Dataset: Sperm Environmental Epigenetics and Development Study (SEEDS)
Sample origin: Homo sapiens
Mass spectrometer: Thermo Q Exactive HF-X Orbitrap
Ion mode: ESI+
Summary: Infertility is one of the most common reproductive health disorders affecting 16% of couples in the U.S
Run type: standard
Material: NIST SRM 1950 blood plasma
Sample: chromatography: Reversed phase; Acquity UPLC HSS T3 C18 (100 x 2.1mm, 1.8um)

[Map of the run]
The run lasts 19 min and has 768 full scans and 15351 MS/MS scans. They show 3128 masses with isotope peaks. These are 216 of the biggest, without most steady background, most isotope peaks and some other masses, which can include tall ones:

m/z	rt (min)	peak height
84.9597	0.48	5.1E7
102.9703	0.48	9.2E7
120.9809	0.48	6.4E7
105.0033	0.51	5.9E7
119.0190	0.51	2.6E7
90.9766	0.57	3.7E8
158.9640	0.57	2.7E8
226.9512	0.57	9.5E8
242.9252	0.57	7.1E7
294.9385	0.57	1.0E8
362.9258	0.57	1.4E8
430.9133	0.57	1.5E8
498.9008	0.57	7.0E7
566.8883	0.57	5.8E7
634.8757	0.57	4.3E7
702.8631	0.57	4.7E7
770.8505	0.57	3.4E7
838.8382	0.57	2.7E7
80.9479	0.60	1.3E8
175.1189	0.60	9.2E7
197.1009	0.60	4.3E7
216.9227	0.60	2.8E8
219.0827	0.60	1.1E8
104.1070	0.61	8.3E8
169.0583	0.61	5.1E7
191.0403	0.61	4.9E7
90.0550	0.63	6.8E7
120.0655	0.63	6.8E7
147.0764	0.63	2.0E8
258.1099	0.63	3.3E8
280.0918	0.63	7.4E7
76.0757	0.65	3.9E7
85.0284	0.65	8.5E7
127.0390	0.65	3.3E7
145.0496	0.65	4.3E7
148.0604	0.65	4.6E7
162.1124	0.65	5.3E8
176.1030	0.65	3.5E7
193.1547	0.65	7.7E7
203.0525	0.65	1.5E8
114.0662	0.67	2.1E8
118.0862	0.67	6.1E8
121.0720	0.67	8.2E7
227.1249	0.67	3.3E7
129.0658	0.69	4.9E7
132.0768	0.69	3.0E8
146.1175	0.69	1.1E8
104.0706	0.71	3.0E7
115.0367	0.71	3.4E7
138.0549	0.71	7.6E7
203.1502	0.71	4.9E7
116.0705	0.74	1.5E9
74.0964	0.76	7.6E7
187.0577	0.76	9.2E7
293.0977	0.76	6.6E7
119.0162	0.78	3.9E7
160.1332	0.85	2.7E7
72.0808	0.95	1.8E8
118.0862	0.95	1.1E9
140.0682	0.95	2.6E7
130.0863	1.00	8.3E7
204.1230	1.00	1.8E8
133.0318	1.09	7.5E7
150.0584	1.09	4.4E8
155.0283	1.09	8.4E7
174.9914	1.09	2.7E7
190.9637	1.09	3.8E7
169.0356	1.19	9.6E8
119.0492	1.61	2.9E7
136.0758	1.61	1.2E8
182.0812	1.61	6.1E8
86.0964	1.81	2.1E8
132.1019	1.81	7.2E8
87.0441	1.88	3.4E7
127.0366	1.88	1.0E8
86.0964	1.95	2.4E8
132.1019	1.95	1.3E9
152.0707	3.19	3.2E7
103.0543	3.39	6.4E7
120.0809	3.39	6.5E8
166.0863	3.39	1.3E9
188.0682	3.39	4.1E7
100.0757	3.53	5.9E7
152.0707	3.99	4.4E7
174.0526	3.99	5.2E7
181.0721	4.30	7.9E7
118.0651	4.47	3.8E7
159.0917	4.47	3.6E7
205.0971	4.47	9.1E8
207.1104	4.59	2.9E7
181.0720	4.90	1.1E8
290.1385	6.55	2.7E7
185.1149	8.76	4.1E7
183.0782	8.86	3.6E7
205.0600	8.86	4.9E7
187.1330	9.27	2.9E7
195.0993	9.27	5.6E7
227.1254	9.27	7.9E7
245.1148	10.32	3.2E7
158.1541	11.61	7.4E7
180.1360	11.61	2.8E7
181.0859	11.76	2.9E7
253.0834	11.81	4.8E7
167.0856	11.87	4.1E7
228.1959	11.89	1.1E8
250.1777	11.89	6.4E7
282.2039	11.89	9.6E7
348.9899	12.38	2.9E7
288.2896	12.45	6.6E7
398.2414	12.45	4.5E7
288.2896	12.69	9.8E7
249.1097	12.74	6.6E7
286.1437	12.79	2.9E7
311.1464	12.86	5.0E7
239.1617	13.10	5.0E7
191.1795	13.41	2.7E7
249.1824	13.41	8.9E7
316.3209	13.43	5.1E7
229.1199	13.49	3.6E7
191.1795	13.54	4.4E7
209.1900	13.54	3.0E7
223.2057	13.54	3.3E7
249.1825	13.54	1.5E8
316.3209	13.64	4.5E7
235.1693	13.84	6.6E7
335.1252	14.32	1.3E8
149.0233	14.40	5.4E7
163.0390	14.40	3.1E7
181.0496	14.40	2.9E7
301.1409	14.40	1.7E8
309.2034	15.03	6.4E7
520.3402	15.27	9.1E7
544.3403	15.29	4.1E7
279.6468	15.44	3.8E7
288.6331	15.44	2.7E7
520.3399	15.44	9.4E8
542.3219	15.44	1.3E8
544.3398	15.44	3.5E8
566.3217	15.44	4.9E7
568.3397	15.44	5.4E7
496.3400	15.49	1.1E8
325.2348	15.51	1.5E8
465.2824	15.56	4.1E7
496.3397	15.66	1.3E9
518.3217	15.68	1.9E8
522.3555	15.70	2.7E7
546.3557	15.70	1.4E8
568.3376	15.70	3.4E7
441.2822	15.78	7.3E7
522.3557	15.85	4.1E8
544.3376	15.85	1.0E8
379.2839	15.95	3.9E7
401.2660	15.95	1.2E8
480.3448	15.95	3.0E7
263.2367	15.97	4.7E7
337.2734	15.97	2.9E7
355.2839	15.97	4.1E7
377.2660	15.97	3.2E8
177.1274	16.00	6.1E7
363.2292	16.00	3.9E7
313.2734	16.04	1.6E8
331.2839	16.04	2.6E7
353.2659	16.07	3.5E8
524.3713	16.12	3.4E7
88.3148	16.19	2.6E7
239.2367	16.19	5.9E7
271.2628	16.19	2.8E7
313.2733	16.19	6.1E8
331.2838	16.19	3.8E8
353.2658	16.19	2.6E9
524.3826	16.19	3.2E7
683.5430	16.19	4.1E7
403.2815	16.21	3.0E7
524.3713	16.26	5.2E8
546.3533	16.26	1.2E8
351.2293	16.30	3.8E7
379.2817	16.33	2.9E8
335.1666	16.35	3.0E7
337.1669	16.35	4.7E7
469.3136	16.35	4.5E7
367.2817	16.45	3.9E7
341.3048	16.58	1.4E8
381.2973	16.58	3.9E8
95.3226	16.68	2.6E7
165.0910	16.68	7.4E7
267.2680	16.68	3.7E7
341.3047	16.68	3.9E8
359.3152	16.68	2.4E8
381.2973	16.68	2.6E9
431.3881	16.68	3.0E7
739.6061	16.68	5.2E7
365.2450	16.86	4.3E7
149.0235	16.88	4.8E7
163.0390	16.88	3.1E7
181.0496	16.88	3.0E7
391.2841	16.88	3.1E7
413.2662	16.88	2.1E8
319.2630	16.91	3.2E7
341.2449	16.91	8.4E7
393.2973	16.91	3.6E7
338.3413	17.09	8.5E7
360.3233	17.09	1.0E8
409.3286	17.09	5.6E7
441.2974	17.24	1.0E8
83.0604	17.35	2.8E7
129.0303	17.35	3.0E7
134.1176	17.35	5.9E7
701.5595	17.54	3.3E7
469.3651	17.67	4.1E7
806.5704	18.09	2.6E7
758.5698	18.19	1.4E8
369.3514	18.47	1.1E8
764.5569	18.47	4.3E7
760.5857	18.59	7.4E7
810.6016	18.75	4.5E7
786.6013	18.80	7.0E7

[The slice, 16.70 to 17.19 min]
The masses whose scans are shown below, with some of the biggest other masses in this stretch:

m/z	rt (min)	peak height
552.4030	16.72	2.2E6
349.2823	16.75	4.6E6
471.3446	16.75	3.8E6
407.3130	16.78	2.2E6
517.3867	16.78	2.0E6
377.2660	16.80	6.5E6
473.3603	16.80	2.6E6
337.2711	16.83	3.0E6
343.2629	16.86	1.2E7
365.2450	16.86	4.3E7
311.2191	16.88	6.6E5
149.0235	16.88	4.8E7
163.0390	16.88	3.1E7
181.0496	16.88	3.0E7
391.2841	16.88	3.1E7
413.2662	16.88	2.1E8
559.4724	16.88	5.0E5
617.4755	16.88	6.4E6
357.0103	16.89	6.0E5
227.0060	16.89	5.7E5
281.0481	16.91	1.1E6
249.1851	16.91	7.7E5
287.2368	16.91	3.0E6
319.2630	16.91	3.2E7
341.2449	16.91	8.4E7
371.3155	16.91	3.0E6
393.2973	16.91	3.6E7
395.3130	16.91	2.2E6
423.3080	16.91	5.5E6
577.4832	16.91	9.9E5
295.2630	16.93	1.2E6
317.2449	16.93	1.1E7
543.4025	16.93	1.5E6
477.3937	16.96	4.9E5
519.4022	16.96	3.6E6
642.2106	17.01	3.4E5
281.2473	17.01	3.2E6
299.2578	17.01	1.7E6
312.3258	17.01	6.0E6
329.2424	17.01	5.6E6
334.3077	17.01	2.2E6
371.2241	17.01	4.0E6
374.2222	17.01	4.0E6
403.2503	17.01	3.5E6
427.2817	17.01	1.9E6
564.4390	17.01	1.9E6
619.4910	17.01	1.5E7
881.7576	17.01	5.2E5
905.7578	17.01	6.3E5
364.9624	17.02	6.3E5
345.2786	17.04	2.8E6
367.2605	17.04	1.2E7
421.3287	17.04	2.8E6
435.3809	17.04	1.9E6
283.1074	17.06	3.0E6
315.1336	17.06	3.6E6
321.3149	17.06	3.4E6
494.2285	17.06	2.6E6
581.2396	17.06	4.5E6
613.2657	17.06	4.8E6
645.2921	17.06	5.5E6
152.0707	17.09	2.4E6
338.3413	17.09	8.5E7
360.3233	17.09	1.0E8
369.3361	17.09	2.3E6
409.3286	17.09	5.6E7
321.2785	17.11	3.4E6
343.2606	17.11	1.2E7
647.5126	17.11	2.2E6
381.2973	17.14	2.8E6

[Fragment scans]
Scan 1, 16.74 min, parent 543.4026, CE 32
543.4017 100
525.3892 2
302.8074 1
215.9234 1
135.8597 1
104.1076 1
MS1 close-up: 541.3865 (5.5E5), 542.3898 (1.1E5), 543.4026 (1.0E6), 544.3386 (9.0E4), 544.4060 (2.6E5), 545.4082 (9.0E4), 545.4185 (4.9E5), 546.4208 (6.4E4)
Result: Best ion formula, uncertain: C32H56NaO5+. Another ion of the same compound would help confirm this.

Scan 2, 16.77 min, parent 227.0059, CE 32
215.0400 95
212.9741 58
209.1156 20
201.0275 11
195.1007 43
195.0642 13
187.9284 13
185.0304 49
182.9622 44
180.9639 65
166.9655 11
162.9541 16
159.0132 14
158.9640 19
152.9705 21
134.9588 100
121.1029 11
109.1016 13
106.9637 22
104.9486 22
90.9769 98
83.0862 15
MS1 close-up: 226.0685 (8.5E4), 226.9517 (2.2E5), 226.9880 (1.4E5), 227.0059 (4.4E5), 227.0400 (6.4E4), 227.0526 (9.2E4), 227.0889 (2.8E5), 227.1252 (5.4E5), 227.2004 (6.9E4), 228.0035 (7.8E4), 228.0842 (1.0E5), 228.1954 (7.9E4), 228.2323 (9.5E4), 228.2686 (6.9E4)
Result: Probably not a sample metabolite as such: nickel adduct ion, NiC6H12NO3Na+. Estimated probability 0.52. The spectrum may be mixed.

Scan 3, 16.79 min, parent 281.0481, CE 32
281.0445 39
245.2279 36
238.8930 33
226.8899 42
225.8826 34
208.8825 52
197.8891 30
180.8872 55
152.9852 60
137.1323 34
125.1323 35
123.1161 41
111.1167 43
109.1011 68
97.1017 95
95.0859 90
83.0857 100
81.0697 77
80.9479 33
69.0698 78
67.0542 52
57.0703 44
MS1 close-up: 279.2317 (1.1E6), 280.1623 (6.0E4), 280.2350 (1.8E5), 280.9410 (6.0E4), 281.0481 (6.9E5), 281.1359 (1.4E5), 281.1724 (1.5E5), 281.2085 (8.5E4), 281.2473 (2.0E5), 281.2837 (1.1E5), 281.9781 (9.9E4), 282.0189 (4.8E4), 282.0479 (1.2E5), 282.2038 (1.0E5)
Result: Likely inorganic or metal-containing ion. This scan alone may not settle the call. Estimated probability 0.78. The spectrum may be mixed.

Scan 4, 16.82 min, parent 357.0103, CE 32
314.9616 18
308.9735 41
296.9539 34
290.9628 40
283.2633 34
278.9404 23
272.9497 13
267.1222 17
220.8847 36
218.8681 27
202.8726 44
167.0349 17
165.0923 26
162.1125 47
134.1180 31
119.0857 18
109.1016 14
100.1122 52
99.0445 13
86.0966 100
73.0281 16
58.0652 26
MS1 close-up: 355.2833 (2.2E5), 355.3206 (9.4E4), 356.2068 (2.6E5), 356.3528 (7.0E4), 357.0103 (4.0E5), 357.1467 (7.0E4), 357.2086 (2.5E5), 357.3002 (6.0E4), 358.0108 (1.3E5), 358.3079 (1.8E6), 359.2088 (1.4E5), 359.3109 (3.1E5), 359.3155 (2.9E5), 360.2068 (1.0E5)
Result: Likely inorganic or metal-containing ion. Estimated probability 0.80. The spectrum may be mixed.

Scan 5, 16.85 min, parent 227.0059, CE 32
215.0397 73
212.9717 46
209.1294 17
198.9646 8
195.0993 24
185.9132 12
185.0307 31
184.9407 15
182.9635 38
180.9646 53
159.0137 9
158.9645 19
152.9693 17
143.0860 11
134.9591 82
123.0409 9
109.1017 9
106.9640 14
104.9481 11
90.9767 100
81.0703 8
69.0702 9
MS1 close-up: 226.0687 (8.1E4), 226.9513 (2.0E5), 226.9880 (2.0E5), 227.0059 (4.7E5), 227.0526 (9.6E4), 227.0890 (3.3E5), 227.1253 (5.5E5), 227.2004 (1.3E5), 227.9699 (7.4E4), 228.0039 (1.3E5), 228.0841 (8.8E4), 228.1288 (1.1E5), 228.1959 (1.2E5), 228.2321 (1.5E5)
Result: Probably not a sample metabolite as such: nickel adduct ion, NiC6H12NO3Na+. Estimated probability 0.52. The spectrum may be mixed.

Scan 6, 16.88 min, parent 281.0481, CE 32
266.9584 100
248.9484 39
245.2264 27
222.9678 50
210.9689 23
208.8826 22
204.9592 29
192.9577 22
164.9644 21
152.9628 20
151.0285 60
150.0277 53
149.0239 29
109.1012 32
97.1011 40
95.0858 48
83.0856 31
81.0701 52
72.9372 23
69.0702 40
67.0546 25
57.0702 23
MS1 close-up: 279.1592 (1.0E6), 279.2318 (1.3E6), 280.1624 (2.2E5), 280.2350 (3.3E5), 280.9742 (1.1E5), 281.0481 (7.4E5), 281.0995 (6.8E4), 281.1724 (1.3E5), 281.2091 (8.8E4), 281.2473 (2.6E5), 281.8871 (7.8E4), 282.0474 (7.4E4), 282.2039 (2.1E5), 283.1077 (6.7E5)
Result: Likely inorganic or metal-containing ion. This scan alone may not settle the call. Estimated probability 0.78.

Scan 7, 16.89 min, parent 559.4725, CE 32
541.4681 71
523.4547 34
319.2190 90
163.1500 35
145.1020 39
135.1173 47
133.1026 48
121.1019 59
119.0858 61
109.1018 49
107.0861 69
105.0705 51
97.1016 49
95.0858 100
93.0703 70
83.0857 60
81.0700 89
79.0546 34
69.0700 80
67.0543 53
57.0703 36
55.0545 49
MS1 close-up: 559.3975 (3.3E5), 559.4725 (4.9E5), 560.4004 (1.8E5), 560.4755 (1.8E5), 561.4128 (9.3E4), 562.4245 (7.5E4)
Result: Best ion formula, uncertain: C36H63O4+. Estimated probability 0.82.
Fragment ions: 145.1020 C11H13+ | 135.1173 C10H15+ | 121.1019 C9H13+ | 119.0858 C9H11+ | 109.1018 C8H13+ | 107.0861 C8H11+ | 105.0705 C8H9+ | 97.1016 C7H13+ | 95.0858 C7H11+ | 93.0703 C7H9+ | 83.0857 C6H11+ | 81.0700 C6H9+ | 79.0546 C6H7+ | 69.0700 C5H9+ | 67.0543 C5H7+ | 57.0703 C4H9+ | 55.0545 C4H7+

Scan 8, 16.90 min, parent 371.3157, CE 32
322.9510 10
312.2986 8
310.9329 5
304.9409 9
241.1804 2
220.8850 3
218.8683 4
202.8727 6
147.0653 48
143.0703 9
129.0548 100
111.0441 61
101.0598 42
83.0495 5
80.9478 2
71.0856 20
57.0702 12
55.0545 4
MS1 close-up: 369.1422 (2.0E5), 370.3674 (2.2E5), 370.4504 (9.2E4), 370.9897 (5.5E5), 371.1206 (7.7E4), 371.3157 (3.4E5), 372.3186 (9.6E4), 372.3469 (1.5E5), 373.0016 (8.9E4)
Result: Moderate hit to Di(2-ethylhexyl) adipate, CCCCC(CC)COC(=O)CCCCC(=O)OCC(CC)CCCC; C22H42O4 as [M+H]+. The formula is firmer than the structure. Class: Lipids and lipid-like molecules > Fatty Acyls.
Fragment ions: 241.1804 C14H25O3+ (loss of C8H18O) | 147.0653 C6H11O4+ | 129.0548 C6H9O3+ | 111.0441 C6H7O2+ | 101.0598 C5H9O2+ | 83.0495 C5H7O+ | 71.0856 C5H11+ | 57.0702 C4H9+ | 55.0545 C4H7+

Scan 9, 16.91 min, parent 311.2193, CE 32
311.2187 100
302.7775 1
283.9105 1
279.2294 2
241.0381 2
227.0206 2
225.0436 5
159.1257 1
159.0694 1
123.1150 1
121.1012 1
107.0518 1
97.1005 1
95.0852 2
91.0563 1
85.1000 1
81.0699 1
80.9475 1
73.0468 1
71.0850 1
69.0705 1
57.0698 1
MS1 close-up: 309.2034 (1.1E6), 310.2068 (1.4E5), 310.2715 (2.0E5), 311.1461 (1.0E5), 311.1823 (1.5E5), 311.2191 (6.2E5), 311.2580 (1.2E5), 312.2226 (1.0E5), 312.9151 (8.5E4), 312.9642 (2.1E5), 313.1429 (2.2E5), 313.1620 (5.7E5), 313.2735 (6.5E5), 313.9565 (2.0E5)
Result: Best ion formula, uncertain: C16H32NaO4+. This scan alone may not settle the call.

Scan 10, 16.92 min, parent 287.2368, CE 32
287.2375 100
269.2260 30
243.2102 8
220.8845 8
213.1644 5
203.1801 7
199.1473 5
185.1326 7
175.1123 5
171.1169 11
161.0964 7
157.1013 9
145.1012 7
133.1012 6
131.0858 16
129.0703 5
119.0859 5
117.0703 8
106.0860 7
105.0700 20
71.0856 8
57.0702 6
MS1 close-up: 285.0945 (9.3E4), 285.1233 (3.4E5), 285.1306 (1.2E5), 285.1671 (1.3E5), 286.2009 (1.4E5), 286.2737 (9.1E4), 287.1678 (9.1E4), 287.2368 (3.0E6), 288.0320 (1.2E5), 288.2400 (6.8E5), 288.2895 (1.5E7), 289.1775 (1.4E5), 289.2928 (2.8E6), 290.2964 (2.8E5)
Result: The ion is C20H31O+. Estimated probability 1.00.
Fragment ions: 287.2375 precursor | 269.2260 C20H29+ (loss of H2O) | 243.2102 C18H27+ (loss of C2H4O) | 213.1644 C16H21+ (loss of C4H10O) | 203.1801 C15H23+ (loss of C5H8O) | 199.1473 C15H19+ (loss of C5H12O) | 185.1326 C14H17+ (loss of C6H14O) | 175.1123 C12H15O+ (loss of C8H16) | 171.1169 C13H15+ (loss of C7H16O) | 161.0964 C11H13O+ (loss of C9H18) | 157.1013 C12H13+ (loss of C8H18O) | 145.1012 C11H13+ (loss of C9H18O) | 133.1012 C10H13+ (loss of C10H18O) | 131.0858 C10H11+ (loss of C10H20O) | 129.0703 C10H9+ (loss of C10H22O) | 119.0859 C9H11+ (loss of C11H20O) | 117.0703 C9H9+ (loss of C11H22O) | 105.0700 C8H9+ (loss of C12H22O) | 71.0856 C5H11+ | 57.0702 C4H9+

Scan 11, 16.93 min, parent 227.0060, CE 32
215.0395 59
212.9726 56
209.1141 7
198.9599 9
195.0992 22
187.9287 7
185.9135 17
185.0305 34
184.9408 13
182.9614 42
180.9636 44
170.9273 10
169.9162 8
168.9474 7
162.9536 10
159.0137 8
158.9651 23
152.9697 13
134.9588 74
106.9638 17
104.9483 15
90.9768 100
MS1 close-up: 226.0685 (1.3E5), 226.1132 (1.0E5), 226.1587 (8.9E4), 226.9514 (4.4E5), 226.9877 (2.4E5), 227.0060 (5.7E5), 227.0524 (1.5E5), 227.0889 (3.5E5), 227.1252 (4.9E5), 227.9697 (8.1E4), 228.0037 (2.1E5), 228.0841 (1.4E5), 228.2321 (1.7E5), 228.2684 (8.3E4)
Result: Likely inorganic or metal-containing ion. Estimated probability 0.80. The spectrum may be mixed.

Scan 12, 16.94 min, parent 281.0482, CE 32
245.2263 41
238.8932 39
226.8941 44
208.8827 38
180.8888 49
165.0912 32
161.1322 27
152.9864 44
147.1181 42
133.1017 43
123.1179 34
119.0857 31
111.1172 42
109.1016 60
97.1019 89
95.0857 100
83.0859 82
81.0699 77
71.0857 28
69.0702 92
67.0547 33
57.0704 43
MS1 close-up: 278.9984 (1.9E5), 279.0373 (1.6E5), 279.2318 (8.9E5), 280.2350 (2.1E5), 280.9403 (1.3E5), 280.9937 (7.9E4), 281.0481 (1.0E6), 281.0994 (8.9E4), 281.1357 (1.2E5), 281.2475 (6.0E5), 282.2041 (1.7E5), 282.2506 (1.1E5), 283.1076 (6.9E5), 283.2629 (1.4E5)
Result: Likely inorganic or metal-containing ion. This scan alone may not settle the call. Estimated probability 0.78. The spectrum may be mixed.

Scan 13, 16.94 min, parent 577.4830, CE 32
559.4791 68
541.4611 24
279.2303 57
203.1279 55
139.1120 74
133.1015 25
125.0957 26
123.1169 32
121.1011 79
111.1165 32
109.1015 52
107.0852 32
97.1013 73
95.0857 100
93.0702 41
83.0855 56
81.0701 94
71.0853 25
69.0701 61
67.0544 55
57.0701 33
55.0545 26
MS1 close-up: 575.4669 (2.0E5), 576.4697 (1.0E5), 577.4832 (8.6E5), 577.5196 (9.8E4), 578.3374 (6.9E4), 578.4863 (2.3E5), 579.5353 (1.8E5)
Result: Tentatively the lipid FA 36:3;O4 (C36H66O6, [M+H-H2O]+). Estimated probability 0.66.
Fragment ions: 541.4611 C36H61O3+ (loss of 2 H2O) | 203.1279 C10H19O4+ | 139.1120 C9H15O+ | 133.1015 C10H13+ | 125.0957 C8H13O+ | 123.1169 C9H15+ | 121.1011 C9H13+ | 111.1165 C8H15+ | 109.1015 C8H13+ | 107.0852 C8H11+ | 97.1013 C7H13+ | 95.0857 C7H11+ | 93.0702 C7H9+ | 83.0855 C6H11+ | 81.0701 C6H9+ | 71.0853 C5H11+ | 69.0701 C5H9+ | 67.0544 C5H7+ | 57.0701 C4H9+ | 55.0545 C4H7+

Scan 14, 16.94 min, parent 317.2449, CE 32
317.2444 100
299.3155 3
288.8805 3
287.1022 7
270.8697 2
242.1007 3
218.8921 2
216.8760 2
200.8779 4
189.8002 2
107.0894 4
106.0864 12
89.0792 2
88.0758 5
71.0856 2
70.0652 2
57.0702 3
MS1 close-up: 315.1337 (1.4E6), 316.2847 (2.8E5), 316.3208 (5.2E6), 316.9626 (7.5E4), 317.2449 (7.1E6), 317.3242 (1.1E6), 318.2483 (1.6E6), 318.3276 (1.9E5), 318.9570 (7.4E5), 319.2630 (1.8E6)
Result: Small ions: 106.0864 C4H12NO2+, 88.0758 C4H10NO+, 71.0856 C5H11+, 70.0652 C4H8N+, 57.0702 C4H9+.

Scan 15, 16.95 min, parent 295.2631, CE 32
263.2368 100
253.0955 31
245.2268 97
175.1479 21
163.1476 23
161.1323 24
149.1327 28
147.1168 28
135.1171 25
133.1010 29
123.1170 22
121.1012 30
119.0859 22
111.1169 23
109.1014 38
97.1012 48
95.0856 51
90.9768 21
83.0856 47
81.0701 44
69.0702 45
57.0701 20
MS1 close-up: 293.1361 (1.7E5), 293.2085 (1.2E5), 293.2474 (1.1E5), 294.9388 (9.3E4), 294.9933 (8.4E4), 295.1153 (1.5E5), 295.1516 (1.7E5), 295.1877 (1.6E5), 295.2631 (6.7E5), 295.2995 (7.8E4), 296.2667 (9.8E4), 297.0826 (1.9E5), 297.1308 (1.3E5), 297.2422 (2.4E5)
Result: The ion is C19H35O2+. Estimated probability 1.00. Likely class: Fatty Acyls.
Fragment ions: 263.2368 C18H31O+ (loss of CH4O) | 245.2268 C18H29+ | 163.1476 C12H19+ (loss of C7H16O2) | 161.1323 C12H17+ | 149.1327 C11H17+ (loss of C8H18O2) | 147.1168 C11H15+ | 135.1171 C10H15+ (loss of C9H20O2) | 133.1010 C10H13+ | 123.1170 C9H15+ (loss of C10H20O2) | 121.1012 C9H13+ (loss of C10H22O2) | 119.0859 C9H11+ | 111.1169 C8H15+ (loss of C11H20O2) | 109.1014 C8H13+ (loss of C11H22O2) | 97.1012 C7H13+ (loss of C12H22O2) | 95.0856 C7H11+ | 83.0856 C6H11+ | 81.0701 C6H9+ | 69.0702 C5H9+ | 57.0701 C4H9+

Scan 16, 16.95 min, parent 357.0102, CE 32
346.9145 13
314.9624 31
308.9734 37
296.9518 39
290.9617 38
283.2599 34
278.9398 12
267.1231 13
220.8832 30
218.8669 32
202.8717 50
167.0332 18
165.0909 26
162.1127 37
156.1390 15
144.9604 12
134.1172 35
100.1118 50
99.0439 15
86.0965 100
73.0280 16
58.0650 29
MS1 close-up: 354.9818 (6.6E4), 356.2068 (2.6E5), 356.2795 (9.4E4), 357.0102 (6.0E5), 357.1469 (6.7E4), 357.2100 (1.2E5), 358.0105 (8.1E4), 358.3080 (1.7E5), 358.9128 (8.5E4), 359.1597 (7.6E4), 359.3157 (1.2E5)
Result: Likely inorganic or metal-containing ion. Estimated probability 0.80.

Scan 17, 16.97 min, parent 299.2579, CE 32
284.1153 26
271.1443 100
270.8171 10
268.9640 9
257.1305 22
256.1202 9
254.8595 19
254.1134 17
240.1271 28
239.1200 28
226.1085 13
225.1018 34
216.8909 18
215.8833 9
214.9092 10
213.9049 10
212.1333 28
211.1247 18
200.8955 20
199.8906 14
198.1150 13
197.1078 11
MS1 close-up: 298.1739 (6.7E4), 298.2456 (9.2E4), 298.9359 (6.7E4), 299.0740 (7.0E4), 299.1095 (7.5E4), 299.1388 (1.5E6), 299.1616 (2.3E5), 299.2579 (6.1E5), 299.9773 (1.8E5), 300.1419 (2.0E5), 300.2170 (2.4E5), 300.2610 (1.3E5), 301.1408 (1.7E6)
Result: Best ion formula, uncertain: C18H35O3+. This scan alone may not settle the call. The spectrum may be mixed.

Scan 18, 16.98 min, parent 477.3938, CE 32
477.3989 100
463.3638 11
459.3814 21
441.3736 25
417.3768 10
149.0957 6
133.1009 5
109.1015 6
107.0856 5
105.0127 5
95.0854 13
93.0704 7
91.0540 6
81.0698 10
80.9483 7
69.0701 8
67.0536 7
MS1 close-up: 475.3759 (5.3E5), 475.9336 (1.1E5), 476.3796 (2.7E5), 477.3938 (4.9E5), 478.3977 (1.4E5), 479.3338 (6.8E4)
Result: Precursor loses 2 H2O to 441.3736. Small ions: 149.0957 C10H13O+, 133.1009 C10H13+, 109.1015 C8H13+, 107.0856 C8H11+, 95.0854 C7H11+, 93.0704 C7H9+, 91.0540 C7H7+, 81.0698 C6H9+, 69.0701 C5H9+.

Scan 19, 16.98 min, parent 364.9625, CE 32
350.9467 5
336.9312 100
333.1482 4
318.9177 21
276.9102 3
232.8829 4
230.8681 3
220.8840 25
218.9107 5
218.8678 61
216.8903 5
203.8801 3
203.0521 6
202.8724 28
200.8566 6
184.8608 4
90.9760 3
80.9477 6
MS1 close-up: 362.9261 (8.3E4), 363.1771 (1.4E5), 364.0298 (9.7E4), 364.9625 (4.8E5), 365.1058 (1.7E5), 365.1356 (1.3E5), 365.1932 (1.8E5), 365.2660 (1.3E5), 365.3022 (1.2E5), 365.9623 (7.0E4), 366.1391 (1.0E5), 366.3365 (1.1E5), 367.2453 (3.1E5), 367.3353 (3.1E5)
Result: Likely inorganic or metal-containing ion. Estimated probability 0.80. The spectrum may be mixed.

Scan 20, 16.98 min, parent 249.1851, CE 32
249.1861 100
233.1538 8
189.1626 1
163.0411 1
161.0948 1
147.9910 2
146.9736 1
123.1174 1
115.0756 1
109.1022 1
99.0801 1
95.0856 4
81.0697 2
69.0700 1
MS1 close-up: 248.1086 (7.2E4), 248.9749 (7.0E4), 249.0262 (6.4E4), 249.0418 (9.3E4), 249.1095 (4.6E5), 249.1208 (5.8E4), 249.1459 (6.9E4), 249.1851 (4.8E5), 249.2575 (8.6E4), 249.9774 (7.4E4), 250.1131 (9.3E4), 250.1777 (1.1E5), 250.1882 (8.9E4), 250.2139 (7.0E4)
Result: The ion is C16H25O2+. Estimated probability 0.94.
Fragment ions: 249.1861 precursor | 233.1538 C15H21O2+ (loss of CH4) | 123.1174 C9H15+ (loss of C7H10O2) | 115.0756 C6H11O2+ (loss of C10H14) | 109.1022 C8H13+ (loss of C8H12O2) | 99.0801 C6H11O+ (loss of C10H14O) | 95.0856 C7H11+ (loss of C9H14O2) | 81.0697 C6H9+ (loss of C10H16O2) | 69.0700 C5H9+ (loss of C11H16O2)

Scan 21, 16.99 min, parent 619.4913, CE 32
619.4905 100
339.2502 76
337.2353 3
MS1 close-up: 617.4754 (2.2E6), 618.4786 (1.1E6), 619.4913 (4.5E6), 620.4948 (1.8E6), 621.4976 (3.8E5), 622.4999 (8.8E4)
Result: Best ion formula, uncertain: C36H68NaO6+. Estimated probability 0.61.
Fragment ions: 619.4905 precursor | 339.2502 C18H36NaO4+ | 337.2353 C18H34NaO4+

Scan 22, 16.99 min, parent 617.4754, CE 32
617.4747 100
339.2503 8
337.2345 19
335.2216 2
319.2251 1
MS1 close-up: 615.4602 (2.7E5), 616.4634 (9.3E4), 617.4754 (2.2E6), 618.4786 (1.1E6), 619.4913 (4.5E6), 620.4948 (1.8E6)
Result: Best ion formula, uncertain: C36H66NaO6+. Estimated probability 0.68.
Fragment ions: 617.4747 precursor | 339.2503 C18H36NaO4+ | 337.2345 C18H34NaO4+ | 335.2216 C20H31O4+ | 319.2251 C18H32NaO3+

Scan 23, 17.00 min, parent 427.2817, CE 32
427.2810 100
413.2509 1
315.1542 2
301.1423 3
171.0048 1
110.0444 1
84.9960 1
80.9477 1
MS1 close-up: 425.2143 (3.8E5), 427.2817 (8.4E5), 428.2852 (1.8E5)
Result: The ion is C25H40NaO4+. This scan alone may not settle the call.

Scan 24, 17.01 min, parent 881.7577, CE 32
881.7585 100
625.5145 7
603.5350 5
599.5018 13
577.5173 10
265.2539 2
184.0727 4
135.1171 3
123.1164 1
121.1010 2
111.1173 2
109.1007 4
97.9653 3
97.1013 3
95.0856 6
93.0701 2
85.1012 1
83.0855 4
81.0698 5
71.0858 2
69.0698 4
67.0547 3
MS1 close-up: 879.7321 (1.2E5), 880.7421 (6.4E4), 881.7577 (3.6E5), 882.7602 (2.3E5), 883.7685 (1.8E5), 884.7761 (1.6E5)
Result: Small ions: 135.1171 C10H15+, 123.1164 C9H15+, 121.1010 C9H13+, 111.1173 C8H15+, 109.1007 C8H13+, 97.1013 C7H13+, 95.0856 C7H11+, 93.0701 C7H9+, 85.1012 C6H13+, 83.0855 C6H11+, 81.0698 C6H9+, 71.0858 C5H11+, 69.0698 C5H9+, 67.0547 C5H7+.

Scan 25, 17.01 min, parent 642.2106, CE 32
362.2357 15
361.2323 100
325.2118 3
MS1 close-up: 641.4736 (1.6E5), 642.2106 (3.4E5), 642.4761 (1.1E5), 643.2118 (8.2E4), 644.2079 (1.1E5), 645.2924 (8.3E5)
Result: Likely siloxane background ion. This scan alone may not settle the call. Estimated probability 0.93.

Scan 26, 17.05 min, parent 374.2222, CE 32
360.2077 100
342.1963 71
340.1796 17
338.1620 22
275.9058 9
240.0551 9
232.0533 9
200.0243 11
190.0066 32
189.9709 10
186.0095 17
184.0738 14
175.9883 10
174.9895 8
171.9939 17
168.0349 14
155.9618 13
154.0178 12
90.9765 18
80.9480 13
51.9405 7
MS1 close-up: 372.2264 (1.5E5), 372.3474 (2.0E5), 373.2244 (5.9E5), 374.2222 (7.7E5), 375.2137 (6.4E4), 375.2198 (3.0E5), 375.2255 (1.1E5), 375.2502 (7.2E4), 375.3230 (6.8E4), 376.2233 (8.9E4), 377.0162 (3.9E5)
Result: Precursor loses CH4O to 342.1963.

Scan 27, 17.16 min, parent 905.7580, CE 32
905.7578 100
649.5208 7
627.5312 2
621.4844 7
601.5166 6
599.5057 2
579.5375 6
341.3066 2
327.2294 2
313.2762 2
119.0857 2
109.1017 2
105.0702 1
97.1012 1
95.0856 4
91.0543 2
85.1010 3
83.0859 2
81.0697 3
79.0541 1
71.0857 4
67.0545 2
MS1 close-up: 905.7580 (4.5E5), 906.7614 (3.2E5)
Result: Best ion formula, uncertain: C57H102NaO6+.
Fragment ions: 905.7578 precursor | 627.5312 C39H72NaO4+ | 621.4844 C39H66NaO4+ | 601.5166 C37H70NaO4+ | 599.5057 C39H67O4+ | 327.2294 C20H32NaO2+ | 119.0857 C9H11+ | 109.1017 C8H13+ | 105.0702 C8H9+ | 97.1012 C7H13+ | 95.0856 C7H11+ | 91.0543 C7H7+ | 85.1010 C6H13+ | 83.0859 C6H11+ | 81.0697 C6H9+ | 79.0541 C6H7+ | 71.0857 C5H11+ | 67.0545 C5H7+

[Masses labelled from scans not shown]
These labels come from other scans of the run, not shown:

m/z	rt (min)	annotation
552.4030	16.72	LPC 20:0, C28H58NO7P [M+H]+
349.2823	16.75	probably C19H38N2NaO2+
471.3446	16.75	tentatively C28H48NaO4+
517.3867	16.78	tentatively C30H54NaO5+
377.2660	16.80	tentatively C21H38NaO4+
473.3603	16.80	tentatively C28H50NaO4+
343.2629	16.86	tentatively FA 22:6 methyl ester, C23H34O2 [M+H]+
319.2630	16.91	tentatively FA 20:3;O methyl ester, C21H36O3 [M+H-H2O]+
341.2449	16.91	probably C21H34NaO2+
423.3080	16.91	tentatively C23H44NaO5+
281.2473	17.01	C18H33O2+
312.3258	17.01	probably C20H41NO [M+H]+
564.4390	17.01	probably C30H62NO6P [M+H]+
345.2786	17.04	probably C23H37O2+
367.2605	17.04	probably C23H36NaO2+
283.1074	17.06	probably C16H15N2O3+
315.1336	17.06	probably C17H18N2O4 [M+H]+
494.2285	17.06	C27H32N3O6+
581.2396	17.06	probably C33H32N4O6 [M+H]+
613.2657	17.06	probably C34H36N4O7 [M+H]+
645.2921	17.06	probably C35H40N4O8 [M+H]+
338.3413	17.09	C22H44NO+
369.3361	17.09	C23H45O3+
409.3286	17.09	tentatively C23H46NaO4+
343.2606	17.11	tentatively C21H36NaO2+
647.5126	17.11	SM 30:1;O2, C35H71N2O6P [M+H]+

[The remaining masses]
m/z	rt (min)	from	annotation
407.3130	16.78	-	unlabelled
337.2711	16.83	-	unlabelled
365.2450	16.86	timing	probably [M+Na]+ of the molecule that gives 343.2629 (tentatively FA 22:6 methyl ester)
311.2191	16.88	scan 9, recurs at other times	tentatively C16H32NaO4+ (perhaps background, or a peak's tail)
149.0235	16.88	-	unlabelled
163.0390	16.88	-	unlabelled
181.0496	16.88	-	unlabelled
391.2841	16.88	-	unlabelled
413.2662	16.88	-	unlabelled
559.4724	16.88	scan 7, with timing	probably [M+H-2H2O]+ of the molecule that gives 577.4832 (tentatively FA 36:3;O4)
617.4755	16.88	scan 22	tentatively C36H66NaO6+
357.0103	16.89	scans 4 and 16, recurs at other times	probably an inorganic or metal-containing ion (perhaps background, or a peak's tail)
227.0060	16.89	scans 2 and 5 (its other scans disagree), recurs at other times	probably a nickel adduct ion (perhaps background, or a peak's tail)
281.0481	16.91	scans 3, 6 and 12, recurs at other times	probably an inorganic or metal-containing ion (perhaps background, or a peak's tail)
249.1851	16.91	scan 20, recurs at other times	C16H25O2+ (perhaps background, or a peak's tail)
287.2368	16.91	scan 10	C20H31O+
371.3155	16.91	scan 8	tentatively Di(2-ethylhexyl) adipate or an isomer, C22H42O4 [M+H]+, usually a lab contaminant
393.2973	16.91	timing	probably [M+Na]+ of the molecule that gives 371.3155 (tentatively Di(2-ethylhexyl) adipate or an isomer), usually a lab contaminant
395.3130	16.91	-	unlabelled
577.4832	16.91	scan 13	tentatively FA 36:3;O4, C36H66O6 [M+H-H2O]+
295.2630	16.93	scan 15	C19H35O2+
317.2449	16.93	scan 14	unlabelled
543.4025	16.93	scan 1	tentatively C32H56NaO5+
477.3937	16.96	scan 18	unlabelled
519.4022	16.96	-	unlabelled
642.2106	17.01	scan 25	probably a siloxane background ion
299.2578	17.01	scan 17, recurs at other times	tentatively C18H35O3+ (the spectrum may be mixed) (perhaps background, or a peak's tail)
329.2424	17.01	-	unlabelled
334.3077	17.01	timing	probably [M+Na]+ of the molecule that gives 312.3258 (C20H41NO)
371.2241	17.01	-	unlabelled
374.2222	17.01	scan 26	unlabelled
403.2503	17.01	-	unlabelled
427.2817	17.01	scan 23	probably C25H40NaO4+
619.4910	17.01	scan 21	tentatively C36H68NaO6+
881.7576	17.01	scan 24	unlabelled
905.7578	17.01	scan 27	tentatively C57H102NaO6+
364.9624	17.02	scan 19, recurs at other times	probably an inorganic or metal-containing ion (perhaps background, or a peak's tail)
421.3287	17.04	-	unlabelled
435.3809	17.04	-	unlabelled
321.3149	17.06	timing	probably [M+H-NH3]+ of the molecule that gives 338.3413 (C22H43NO)
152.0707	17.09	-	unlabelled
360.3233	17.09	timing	probably [M+Na]+ of the molecule that gives 338.3413 (C22H43NO)
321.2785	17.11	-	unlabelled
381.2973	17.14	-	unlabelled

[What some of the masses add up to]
- At 16.86 min, 2 masses probably come from one molecule, tentatively FA 22:6 methyl ester (C23H34O2): 343.2629 [M+H]+ and 365.2450 [M+Na]+.
- At 16.91 min, 2 masses probably come from one molecule, tentatively Di(2-ethylhexyl) adipate or an isomer (C22H42O4), usually a lab contaminant: 371.3155 [M+H]+ and 393.2973 [M+Na]+.
- At 16.91 min, 2 masses probably come from one molecule, tentatively FA 36:3;O4 (C36H66O6): 577.4832 [M+H-H2O]+ and 559.4724 [M+H-2H2O]+.
- At 17.01 min, 2 masses probably come from one molecule, C20H41NO: 312.3258 [M+H]+ and 334.3077 [M+Na]+.
- At 17.09 min, 3 masses probably come from one molecule, C22H43NO: 338.3413 [M+H]+, 360.3233 [M+Na]+ and 321.3149 [M+H-NH3]+.